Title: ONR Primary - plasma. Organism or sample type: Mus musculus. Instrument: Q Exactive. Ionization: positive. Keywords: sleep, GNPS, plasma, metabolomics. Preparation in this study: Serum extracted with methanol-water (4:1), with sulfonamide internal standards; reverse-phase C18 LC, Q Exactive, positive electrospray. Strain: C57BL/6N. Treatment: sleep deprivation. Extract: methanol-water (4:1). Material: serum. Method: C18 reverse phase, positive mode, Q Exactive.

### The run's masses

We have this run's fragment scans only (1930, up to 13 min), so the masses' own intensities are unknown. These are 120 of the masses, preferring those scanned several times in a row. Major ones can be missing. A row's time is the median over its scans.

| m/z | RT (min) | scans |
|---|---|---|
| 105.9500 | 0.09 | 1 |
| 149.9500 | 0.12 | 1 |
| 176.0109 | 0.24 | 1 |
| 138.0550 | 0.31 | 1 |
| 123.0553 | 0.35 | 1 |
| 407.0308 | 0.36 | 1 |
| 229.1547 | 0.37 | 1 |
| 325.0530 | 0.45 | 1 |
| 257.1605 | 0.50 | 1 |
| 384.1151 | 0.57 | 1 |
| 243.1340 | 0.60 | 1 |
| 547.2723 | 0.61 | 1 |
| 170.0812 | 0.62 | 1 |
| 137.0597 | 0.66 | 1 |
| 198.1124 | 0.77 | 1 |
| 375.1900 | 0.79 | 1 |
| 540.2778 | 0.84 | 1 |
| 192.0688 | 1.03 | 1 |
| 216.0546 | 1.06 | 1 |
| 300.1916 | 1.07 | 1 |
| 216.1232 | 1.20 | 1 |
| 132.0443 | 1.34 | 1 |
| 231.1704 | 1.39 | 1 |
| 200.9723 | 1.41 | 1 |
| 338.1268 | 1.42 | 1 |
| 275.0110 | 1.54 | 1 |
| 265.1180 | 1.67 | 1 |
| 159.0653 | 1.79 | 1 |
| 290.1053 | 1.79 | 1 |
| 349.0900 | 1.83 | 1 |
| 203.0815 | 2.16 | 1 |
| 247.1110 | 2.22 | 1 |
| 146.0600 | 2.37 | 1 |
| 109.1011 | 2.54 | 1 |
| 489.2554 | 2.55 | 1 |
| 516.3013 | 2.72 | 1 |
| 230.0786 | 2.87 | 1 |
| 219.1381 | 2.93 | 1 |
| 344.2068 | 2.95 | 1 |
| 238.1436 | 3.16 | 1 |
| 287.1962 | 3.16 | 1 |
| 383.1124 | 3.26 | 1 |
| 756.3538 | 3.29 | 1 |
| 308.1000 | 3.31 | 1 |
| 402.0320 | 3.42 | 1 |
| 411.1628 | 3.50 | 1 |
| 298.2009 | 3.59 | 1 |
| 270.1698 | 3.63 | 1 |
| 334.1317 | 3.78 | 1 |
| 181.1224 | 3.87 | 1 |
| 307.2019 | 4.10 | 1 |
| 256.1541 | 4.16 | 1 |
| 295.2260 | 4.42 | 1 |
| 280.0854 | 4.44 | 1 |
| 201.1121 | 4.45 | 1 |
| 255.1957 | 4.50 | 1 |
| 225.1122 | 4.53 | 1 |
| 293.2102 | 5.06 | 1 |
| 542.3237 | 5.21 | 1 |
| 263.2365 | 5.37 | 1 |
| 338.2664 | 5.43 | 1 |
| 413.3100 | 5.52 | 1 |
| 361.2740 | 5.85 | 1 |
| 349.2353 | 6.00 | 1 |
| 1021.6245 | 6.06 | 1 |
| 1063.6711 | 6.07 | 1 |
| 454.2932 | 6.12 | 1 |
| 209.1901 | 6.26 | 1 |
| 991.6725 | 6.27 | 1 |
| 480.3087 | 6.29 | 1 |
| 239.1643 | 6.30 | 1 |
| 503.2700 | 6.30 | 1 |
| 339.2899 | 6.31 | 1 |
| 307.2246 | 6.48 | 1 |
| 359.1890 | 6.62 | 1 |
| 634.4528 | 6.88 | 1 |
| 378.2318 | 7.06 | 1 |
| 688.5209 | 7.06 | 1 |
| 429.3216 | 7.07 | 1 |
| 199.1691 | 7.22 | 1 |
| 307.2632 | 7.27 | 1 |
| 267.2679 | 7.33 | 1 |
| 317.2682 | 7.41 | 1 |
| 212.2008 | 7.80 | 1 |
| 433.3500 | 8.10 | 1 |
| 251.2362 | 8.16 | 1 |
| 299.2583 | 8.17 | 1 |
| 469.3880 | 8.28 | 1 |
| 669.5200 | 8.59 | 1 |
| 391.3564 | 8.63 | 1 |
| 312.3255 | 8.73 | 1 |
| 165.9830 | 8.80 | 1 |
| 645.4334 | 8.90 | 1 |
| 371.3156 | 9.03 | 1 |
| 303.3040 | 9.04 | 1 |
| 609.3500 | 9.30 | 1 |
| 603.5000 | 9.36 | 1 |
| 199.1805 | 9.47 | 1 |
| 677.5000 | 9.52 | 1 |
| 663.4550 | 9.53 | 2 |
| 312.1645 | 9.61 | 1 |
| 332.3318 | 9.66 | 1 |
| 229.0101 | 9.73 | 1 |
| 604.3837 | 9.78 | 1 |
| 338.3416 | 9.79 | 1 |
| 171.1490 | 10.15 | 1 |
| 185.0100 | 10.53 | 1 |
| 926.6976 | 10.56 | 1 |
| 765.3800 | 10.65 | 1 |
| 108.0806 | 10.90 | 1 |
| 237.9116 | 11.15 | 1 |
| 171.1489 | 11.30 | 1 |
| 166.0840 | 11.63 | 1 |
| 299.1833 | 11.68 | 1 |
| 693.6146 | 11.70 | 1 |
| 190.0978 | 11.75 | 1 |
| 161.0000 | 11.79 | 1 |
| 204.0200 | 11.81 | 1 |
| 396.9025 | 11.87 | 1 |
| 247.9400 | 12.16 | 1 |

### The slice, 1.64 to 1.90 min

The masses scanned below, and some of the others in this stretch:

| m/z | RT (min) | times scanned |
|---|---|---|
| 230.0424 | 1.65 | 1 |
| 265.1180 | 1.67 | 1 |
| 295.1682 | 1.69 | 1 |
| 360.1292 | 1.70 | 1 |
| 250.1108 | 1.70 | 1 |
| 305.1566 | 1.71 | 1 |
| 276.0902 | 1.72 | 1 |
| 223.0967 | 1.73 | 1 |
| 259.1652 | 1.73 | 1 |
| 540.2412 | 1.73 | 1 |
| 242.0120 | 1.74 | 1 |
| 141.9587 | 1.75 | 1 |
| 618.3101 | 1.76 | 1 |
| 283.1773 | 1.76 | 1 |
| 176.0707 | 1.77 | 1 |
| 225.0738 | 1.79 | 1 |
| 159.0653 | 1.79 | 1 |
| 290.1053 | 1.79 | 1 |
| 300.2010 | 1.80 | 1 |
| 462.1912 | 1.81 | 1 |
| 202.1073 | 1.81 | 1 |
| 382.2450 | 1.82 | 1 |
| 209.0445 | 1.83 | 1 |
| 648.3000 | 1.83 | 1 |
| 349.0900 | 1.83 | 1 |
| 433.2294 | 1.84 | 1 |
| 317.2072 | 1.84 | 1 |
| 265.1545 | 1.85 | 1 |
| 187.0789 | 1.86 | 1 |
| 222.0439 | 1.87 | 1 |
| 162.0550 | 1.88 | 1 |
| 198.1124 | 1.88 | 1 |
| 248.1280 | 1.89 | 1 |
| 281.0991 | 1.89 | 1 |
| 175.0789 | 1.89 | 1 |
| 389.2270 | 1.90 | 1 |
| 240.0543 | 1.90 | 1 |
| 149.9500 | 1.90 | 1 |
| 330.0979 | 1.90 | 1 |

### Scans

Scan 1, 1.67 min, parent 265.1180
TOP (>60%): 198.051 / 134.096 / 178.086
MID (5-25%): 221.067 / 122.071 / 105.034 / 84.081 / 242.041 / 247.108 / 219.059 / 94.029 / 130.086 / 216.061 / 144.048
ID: Best ion formula, uncertain: C13H17N2O4+.
Peak assignments:
- 84.081: C5H10N+
- 94.029: C5H4NO+
- 105.034: C7H5O+
- 130.086: C6H12NO2+
- 134.096: C9H12N+
- 178.086: C10H12NO2+
- 247.108: C13H15N2O3+

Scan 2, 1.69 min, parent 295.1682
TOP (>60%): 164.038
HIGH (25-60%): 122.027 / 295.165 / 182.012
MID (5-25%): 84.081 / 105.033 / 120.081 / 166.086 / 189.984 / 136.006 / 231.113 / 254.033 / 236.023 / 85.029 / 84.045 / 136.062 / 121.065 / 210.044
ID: Fragments with one fitting formula: 136.062 C5H6N5+, 121.065 C8H9O+, 120.081 C8H10N+, 85.029 C4H5O2+, 84.081 C5H10N+, 84.045 C4H6NO+. Possible markers: 120.081 (phenylalanine immonium), 84.081 (lysine or pipecolate immonium).

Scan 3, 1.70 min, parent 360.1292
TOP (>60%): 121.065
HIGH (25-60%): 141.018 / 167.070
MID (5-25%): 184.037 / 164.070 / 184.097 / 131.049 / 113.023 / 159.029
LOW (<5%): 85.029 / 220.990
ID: Ion formula C15H22NO9+; adduct and structure open.
Peak assignments:
- 85.029: C4H5O2+
- 113.023: C5H5O3+
- 121.065: C8H9O+
- 131.049: C9H7O+
- 141.018: C6H5O4+
- 159.029: C6H7O5+
- 164.070: C9H10NO2+
- 167.070: C9H11O3+
- 184.037: C8H8O5+•
- 184.097: C9H14NO3+

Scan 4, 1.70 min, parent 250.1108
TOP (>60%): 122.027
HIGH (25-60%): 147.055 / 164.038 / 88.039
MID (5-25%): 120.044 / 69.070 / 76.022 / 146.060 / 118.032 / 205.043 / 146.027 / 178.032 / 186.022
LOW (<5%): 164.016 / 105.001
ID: Best ion formula, uncertain: C10H20NO4S+. Class: Carboxylic acids and derivatives.
Chance of each structure for C10H19NO4S [M+H]+:
- N-acetylfelinine*, CC(=O)NC(CSC(C)(C)CCO)C(=O)O: 0.44
- not listed: 0.56
Peak assignments:
- 69.070: C5H9+
- 76.022: C2H6NS+
- 88.039: C3H6NO2+
- 105.001: C3H5O2S+
- 118.032: C4H8NOS+
- 120.044: C7H6NO+
- 122.027: C3H8NO2S+
- 146.027: C5H8NO2S+
- 146.060: C9H8NO+
- 164.038: C5H10NO3S+

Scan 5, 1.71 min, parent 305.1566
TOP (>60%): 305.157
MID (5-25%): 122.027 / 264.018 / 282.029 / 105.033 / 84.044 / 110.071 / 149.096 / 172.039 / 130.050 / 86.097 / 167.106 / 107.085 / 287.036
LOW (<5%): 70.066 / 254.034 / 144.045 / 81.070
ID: Fragments with one fitting formula: 149.096 C10H13O+, 130.050 C5H8NO3+, 110.071 C5H8N3+, 107.085 C8H11+, 86.097 C5H12N+, 84.044 C4H6NO+, 81.070 C6H9+, 70.066 C4H8N+. Possible markers: 110.071 (histidine immonium), 86.097 (leucine or isoleucine immonium), 84.044 (glutamate or glutamine fragment).

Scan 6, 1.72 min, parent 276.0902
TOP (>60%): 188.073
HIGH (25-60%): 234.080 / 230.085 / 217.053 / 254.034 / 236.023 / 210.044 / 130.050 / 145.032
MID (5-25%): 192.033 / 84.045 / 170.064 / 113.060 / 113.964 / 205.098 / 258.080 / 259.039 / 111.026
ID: C11H18NO5S+; most likely C11H17NO5S as [M+H]+. No structure assigned. Class: Carboxylic acids and derivatives.
Chance of each structure for C11H17NO5S [M+H]+:
- 6-[(2S)-2-acetamido-2-carboxyethyl]sulfanylhex-3-enoic acid, CC(=O)NC(CSCCC=CCC(=O)O)C(=O)O: 0.23
- not listed: 0.77
Peak assignments:
- 84.045: C4H6NO+
- 111.026: C6H7S+
- 113.060: C6H9O2+
- 113.964: C3NO2S+
- 130.050: C5H8NO3+
- 145.032: C6H9O2S+
- 170.064: C8H12NOS+
- 188.073: C8H14NO2S+
- 192.033: C6H10NO4S+
- 217.053: C9H13O4S+
- 230.085: C10H16NO3S+
- 234.080: C9H16NO4S+
- 258.080: C11H16NO4S+

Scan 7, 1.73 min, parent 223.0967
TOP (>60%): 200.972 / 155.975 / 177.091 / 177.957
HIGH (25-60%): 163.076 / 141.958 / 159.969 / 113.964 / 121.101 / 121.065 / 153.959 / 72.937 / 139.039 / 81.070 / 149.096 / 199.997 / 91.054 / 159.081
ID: Ion formula C12H15O4+; adduct and structure open.

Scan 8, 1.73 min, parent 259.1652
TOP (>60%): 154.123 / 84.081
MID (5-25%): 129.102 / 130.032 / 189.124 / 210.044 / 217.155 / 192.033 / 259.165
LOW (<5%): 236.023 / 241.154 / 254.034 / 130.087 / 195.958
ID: C12H23N2O4+; most likely C12H22N2O4 as [M+H]+. No structure assigned. Class: Carboxylic acids and derivatives.
Chance of each structure for C12H22N2O4 [M+H]+:
- CCCC(=O)NCCCCC(NC(C)=O)C(=O)O (in silico): 0.20
- CCCC(=O)NC(CCCCNC(C)=O)C(=O)O (in silico): 0.04
- not listed: 0.76
Peak assignments:
- 84.081: C5H10N+
- 129.102: C6H13N2O+
- 130.087: C6H12NO2+
- 154.123: C9H16NO+
- 189.124: C8H17N2O3+
- 217.155: C10H21N2O3+
- 241.154: C12H21N2O3+
- 259.165: precursor

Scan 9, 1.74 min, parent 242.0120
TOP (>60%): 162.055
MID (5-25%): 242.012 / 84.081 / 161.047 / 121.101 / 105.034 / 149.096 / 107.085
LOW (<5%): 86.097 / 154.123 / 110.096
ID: Mass differences fit SO3 to 162.055. Ranked ion formulas (unconfirmed): C9H8NO5S+, score 0.22; C10H10ClNO2P+, score 0.10.

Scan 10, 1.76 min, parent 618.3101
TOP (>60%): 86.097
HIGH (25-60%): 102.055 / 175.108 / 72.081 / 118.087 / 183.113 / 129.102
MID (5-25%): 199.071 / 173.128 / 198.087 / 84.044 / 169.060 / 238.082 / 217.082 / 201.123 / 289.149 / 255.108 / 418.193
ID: C25H44N7O11+; most likely C25H43N7O11 as [M+H]+. No structure assigned.
Peak assignments:
- 72.081: C4H10N+
- 84.044: C4H6NO+
- 86.097: C5H12N+
- 102.055: C4H8NO2+
- 118.087: C5H12NO2+
- 129.102: C6H13N2O+
- 169.060: C7H9N2O3+
- 173.128: C8H17N2O2+
- 175.108: C7H15N2O3+
- 183.113: C9H15N2O2+
- 198.087: C8H12N3O3+
- 199.071: C8H11N2O4+
- 201.123: C9H17N2O3+
- 217.082: C8H13N2O5+
- 238.082: C10H12N3O4+
- 418.193: C16H28N5O8+

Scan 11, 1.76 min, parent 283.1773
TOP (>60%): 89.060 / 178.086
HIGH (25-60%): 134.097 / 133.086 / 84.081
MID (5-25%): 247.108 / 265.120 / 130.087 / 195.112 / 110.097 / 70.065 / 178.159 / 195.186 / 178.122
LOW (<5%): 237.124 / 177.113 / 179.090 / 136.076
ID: Fragments with one fitting formula: 134.097 C9H12N+, 133.086 C6H13O3+, 130.087 C6H12NO2+, 110.097 C7H12N+, 89.060 C4H9O2+, 84.081 C5H10N+, 70.065 C4H8N+. Possible markers: 133.086 (polyethylene glycol unit), 89.060 (polyethylene glycol unit), 84.081 (lysine or pipecolate immonium).

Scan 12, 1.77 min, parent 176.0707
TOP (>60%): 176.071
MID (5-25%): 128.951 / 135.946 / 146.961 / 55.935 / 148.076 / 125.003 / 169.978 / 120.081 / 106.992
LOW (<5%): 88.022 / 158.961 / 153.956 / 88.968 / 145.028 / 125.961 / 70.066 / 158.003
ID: Best ion formula, uncertain: C10H10NO2+. This spectrum alone may not be enough to confirm it.

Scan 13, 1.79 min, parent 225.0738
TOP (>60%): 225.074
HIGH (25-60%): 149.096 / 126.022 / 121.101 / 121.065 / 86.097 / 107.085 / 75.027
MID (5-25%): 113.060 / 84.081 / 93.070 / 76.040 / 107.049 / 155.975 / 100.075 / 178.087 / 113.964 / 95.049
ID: Fragments with one fitting formula: 113.060 C6H9O2+, 107.085 C8H11+, 107.049 C7H7O+, 95.049 C6H7O+, 93.070 C7H9+, 76.040 C2H6NO2+.

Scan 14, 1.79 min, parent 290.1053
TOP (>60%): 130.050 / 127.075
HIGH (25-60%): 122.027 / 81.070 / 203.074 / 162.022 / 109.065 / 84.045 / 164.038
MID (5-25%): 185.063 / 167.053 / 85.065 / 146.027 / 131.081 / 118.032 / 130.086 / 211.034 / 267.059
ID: C12H20NO5S+; most likely C12H19NO5S as [M+H]+. No structure assigned.
Peak assignments:
- 81.070: C6H9+
- 84.045: C4H6NO+
- 85.065: C5H9O+
- 109.065: C7H9O+
- 118.032: C4H8NOS+
- 122.027: C3H8NO2S+
- 127.075: C7H11O2+
- 130.050: C5H8NO3+
- 130.086: C6H12NO2+
- 146.027: C5H8NO2S+
- 162.022: C5H8NO3S+
- 164.038: C5H10NO3S+
- 167.053: C9H11OS+
- 185.063: C9H13O2S+
- 203.074: C9H15O3S+

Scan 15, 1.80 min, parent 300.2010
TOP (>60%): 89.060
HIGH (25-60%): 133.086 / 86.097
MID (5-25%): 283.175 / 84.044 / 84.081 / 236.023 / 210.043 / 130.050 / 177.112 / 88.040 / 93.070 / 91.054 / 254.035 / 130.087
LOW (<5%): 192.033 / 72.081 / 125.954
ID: Best ion formula, uncertain: C12H30NO7+.
Peak assignments:
- 89.060: C4H9O2+
- 91.054: C7H7+
- 93.070: C7H9+
- 133.086: C6H13O3+
- 283.175: C12H27O7+

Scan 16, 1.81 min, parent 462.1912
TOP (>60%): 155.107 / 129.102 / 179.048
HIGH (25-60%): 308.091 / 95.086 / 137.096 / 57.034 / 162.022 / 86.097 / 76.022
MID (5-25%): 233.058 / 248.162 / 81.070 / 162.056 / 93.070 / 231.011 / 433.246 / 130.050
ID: Fragments with one fitting formula: 155.107 C9H15O2+, 137.096 C9H13O+, 130.050 C5H8NO3+, 129.102 C6H13N2O+, 95.086 C7H11+, 93.070 C7H9+, 86.097 C5H12N+, 81.070 C6H9+, 57.034 C3H5O+. Possible markers: 86.097 (leucine or isoleucine immonium). Ranked ion formulas (unconfirmed): C19H32N3O8S+, score 0.21.

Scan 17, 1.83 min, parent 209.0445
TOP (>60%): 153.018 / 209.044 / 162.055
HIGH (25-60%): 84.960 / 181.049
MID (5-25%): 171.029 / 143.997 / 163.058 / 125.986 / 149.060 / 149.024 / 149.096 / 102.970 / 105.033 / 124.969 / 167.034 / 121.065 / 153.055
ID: Best ion formula, uncertain: C10H9O5+.
Peak assignments:
- 105.033: C7H5O+
- 121.065: C8H9O+
- 149.024: C8H5O3+
- 153.018: C7H5O4+
- 153.055: C8H9O3+
- 167.034: C8H7O4+
- 171.029: C7H7O5+
- 181.049: C9H9O4+
- 209.044: precursor

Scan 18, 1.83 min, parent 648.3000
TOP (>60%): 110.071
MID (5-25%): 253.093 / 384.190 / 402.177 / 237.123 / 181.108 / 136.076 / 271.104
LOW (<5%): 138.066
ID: C29H42N7O10+; most likely C29H41N7O10 as [M+H]+. No structure assigned.
Peak assignments:
- 110.071: C5H8N3+
- 136.076: C8H10NO+
- 138.066: C6H8N3O+
- 181.108: C8H13N4O+
- 237.123: C12H17N2O3+

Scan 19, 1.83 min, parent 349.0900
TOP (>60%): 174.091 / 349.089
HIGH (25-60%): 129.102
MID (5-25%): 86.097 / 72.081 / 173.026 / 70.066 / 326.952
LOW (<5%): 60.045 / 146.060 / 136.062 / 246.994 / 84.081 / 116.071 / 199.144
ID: Fragments with one fitting formula: 86.097 C5H12N+, 72.081 C4H10N+, 70.066 C4H8N+. Possible markers: 86.097 (leucine or isoleucine immonium).

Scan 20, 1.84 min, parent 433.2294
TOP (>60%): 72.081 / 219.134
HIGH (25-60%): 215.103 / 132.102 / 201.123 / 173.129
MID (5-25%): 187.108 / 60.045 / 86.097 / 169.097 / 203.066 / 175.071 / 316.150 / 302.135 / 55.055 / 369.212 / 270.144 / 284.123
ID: C18H33N4O8+; most likely C18H32N4O8 as [M+H]+. No structure assigned.
Chance of each structure for C18H32N4O8 [M+H]+:
- CC(C)CC(NC(=O)C(CO)NC(=O)C(CC(=O)O)NC(=O)C(N)C(C)C)C(=O)O (in silico): 0.08
- CCC(C)C(NC(=O)C(CO)NC(=O)C(CC(=O)O)NC(=O)C(N)C(C)C)C(=O)O (in silico): 0.04
- not listed: 0.88
Peak assignments:
- 55.055: C4H7+
- 60.045: C2H6NO+
- 72.081: C4H10N+
- 86.097: C5H12N+
- 132.102: C6H14NO2+
- 169.097: C8H13N2O2+
- 173.129: C8H17N2O2+
- 175.071: C6H11N2O4+
- 187.108: C8H15N2O3+
- 201.123: C9H17N2O3+
- 203.066: C7H11N2O5+
- 215.103: C9H15N2O4+
- 219.134: C9H19N2O4+
- 270.144: C12H20N3O4+
- 284.123: C12H18N3O5+
- 302.135: C12H20N3O6+
- 316.150: C13H22N3O6+
- 369.212: C17H29N4O5+

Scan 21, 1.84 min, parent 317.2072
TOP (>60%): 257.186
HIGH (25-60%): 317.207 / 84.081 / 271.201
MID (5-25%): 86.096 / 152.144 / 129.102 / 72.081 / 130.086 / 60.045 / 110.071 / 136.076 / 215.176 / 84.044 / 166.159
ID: C15H29N2O5+; most likely C15H28N2O5 as [M+H]+. No structure assigned.
Peak assignments:
- 60.045: C2H6NO+
- 72.081: C4H10N+
- 84.044: C4H6NO+
- 84.081: C5H10N+
- 86.096: C5H12N+
- 129.102: C6H13N2O+
- 130.086: C6H12NO2+
- 136.076: C8H10NO+
- 152.144: C10H18N+
- 166.159: C11H20N+
- 215.176: C11H23N2O2+
- 257.186: C13H25N2O3+
- 271.201: C14H27N2O3+
- 317.207: precursor

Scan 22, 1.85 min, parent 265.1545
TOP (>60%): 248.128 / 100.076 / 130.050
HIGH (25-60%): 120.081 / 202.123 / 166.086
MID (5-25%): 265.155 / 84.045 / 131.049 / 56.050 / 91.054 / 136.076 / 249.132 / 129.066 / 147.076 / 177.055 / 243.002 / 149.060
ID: Ion formula C14H21N2O3+; adduct and structure open.
Peak assignments:
- 56.050: C3H6N+
- 84.045: C4H6NO+
- 91.054: C7H7+
- 100.076: C5H10NO+
- 120.081: C8H10N+
- 129.066: C5H9N2O2+
- 130.050: C5H8NO3+
- 131.049: C9H7O+
- 136.076: C8H10NO+
- 147.076: C5H11N2O3+
- 149.060: C9H9O2+
- 166.086: C9H12NO2+
- 177.055: C10H9O3+
- 202.123: C13H16NO+
- 248.128: C14H18NO3+
- 265.155: precursor

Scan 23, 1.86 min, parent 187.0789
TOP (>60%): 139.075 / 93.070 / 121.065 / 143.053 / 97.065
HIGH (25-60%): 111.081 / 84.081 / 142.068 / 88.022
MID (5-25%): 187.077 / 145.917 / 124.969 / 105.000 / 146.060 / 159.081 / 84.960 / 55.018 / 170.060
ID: Mass differences fit CH4S to 139.075. Fragments with one fitting formula: 111.081 C7H11O+, 97.065 C6H9O+, 93.070 C7H9+, 55.018 C3H3O+.

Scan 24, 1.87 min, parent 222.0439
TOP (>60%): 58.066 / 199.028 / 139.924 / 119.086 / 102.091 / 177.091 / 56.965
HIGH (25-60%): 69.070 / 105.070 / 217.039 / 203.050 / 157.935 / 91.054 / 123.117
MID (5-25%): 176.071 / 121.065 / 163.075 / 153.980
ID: Fragments with one fitting formula: 105.070 C8H9+, 102.091 C5H12NO+, 91.054 C7H7+, 69.070 C5H9+, 58.066 C3H8N+. Possible markers: 91.054 (benzyl or tropylium).

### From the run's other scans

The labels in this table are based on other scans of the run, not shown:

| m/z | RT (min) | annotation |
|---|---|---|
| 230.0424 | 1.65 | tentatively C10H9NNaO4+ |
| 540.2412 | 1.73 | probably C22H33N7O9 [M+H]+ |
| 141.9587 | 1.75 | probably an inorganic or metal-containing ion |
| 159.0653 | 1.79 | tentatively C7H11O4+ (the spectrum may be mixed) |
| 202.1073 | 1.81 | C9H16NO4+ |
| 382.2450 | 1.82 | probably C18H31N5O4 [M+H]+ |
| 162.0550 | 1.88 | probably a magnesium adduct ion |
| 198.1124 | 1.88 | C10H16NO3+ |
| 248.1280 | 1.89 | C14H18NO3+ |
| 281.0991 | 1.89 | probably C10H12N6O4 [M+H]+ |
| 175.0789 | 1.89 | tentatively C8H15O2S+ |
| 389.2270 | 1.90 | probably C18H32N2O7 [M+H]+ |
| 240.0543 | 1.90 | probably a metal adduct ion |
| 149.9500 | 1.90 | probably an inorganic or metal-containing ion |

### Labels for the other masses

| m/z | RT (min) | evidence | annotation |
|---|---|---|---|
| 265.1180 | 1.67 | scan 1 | tentatively C13H17N2O4+ |
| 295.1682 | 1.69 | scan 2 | unlabelled |
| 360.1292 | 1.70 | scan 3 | C15H22NO9+ |
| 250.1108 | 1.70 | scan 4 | tentatively C10H20NO4S+ |
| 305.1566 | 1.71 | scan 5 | unlabelled |
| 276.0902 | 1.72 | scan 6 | probably C11H17NO5S [M+H]+ |
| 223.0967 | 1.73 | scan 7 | probably C12H15O4+ |
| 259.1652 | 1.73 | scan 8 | probably C12H22N2O4 [M+H]+ |
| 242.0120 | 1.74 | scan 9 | unlabelled |
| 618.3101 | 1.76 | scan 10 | probably C25H43N7O11 [M+H]+ |
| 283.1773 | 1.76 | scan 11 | unlabelled |
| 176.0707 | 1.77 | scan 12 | tentatively C10H10NO2+ |
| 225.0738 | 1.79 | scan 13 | unlabelled |
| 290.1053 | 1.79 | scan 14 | probably C12H19NO5S [M+H]+ |
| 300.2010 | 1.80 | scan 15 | tentatively C12H30NO7+ |
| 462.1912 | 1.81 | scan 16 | unlabelled |
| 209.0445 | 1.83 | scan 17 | tentatively C10H9O5+ |
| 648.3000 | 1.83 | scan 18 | probably C29H41N7O10 [M+H]+ |
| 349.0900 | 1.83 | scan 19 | unlabelled |
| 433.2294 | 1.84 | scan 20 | probably C18H32N4O8 [M+H]+ |
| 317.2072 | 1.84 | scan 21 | probably C15H28N2O5 [M+H]+ |
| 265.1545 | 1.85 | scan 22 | C14H21N2O3+ |
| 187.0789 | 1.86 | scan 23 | unlabelled |
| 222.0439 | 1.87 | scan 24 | unlabelled |
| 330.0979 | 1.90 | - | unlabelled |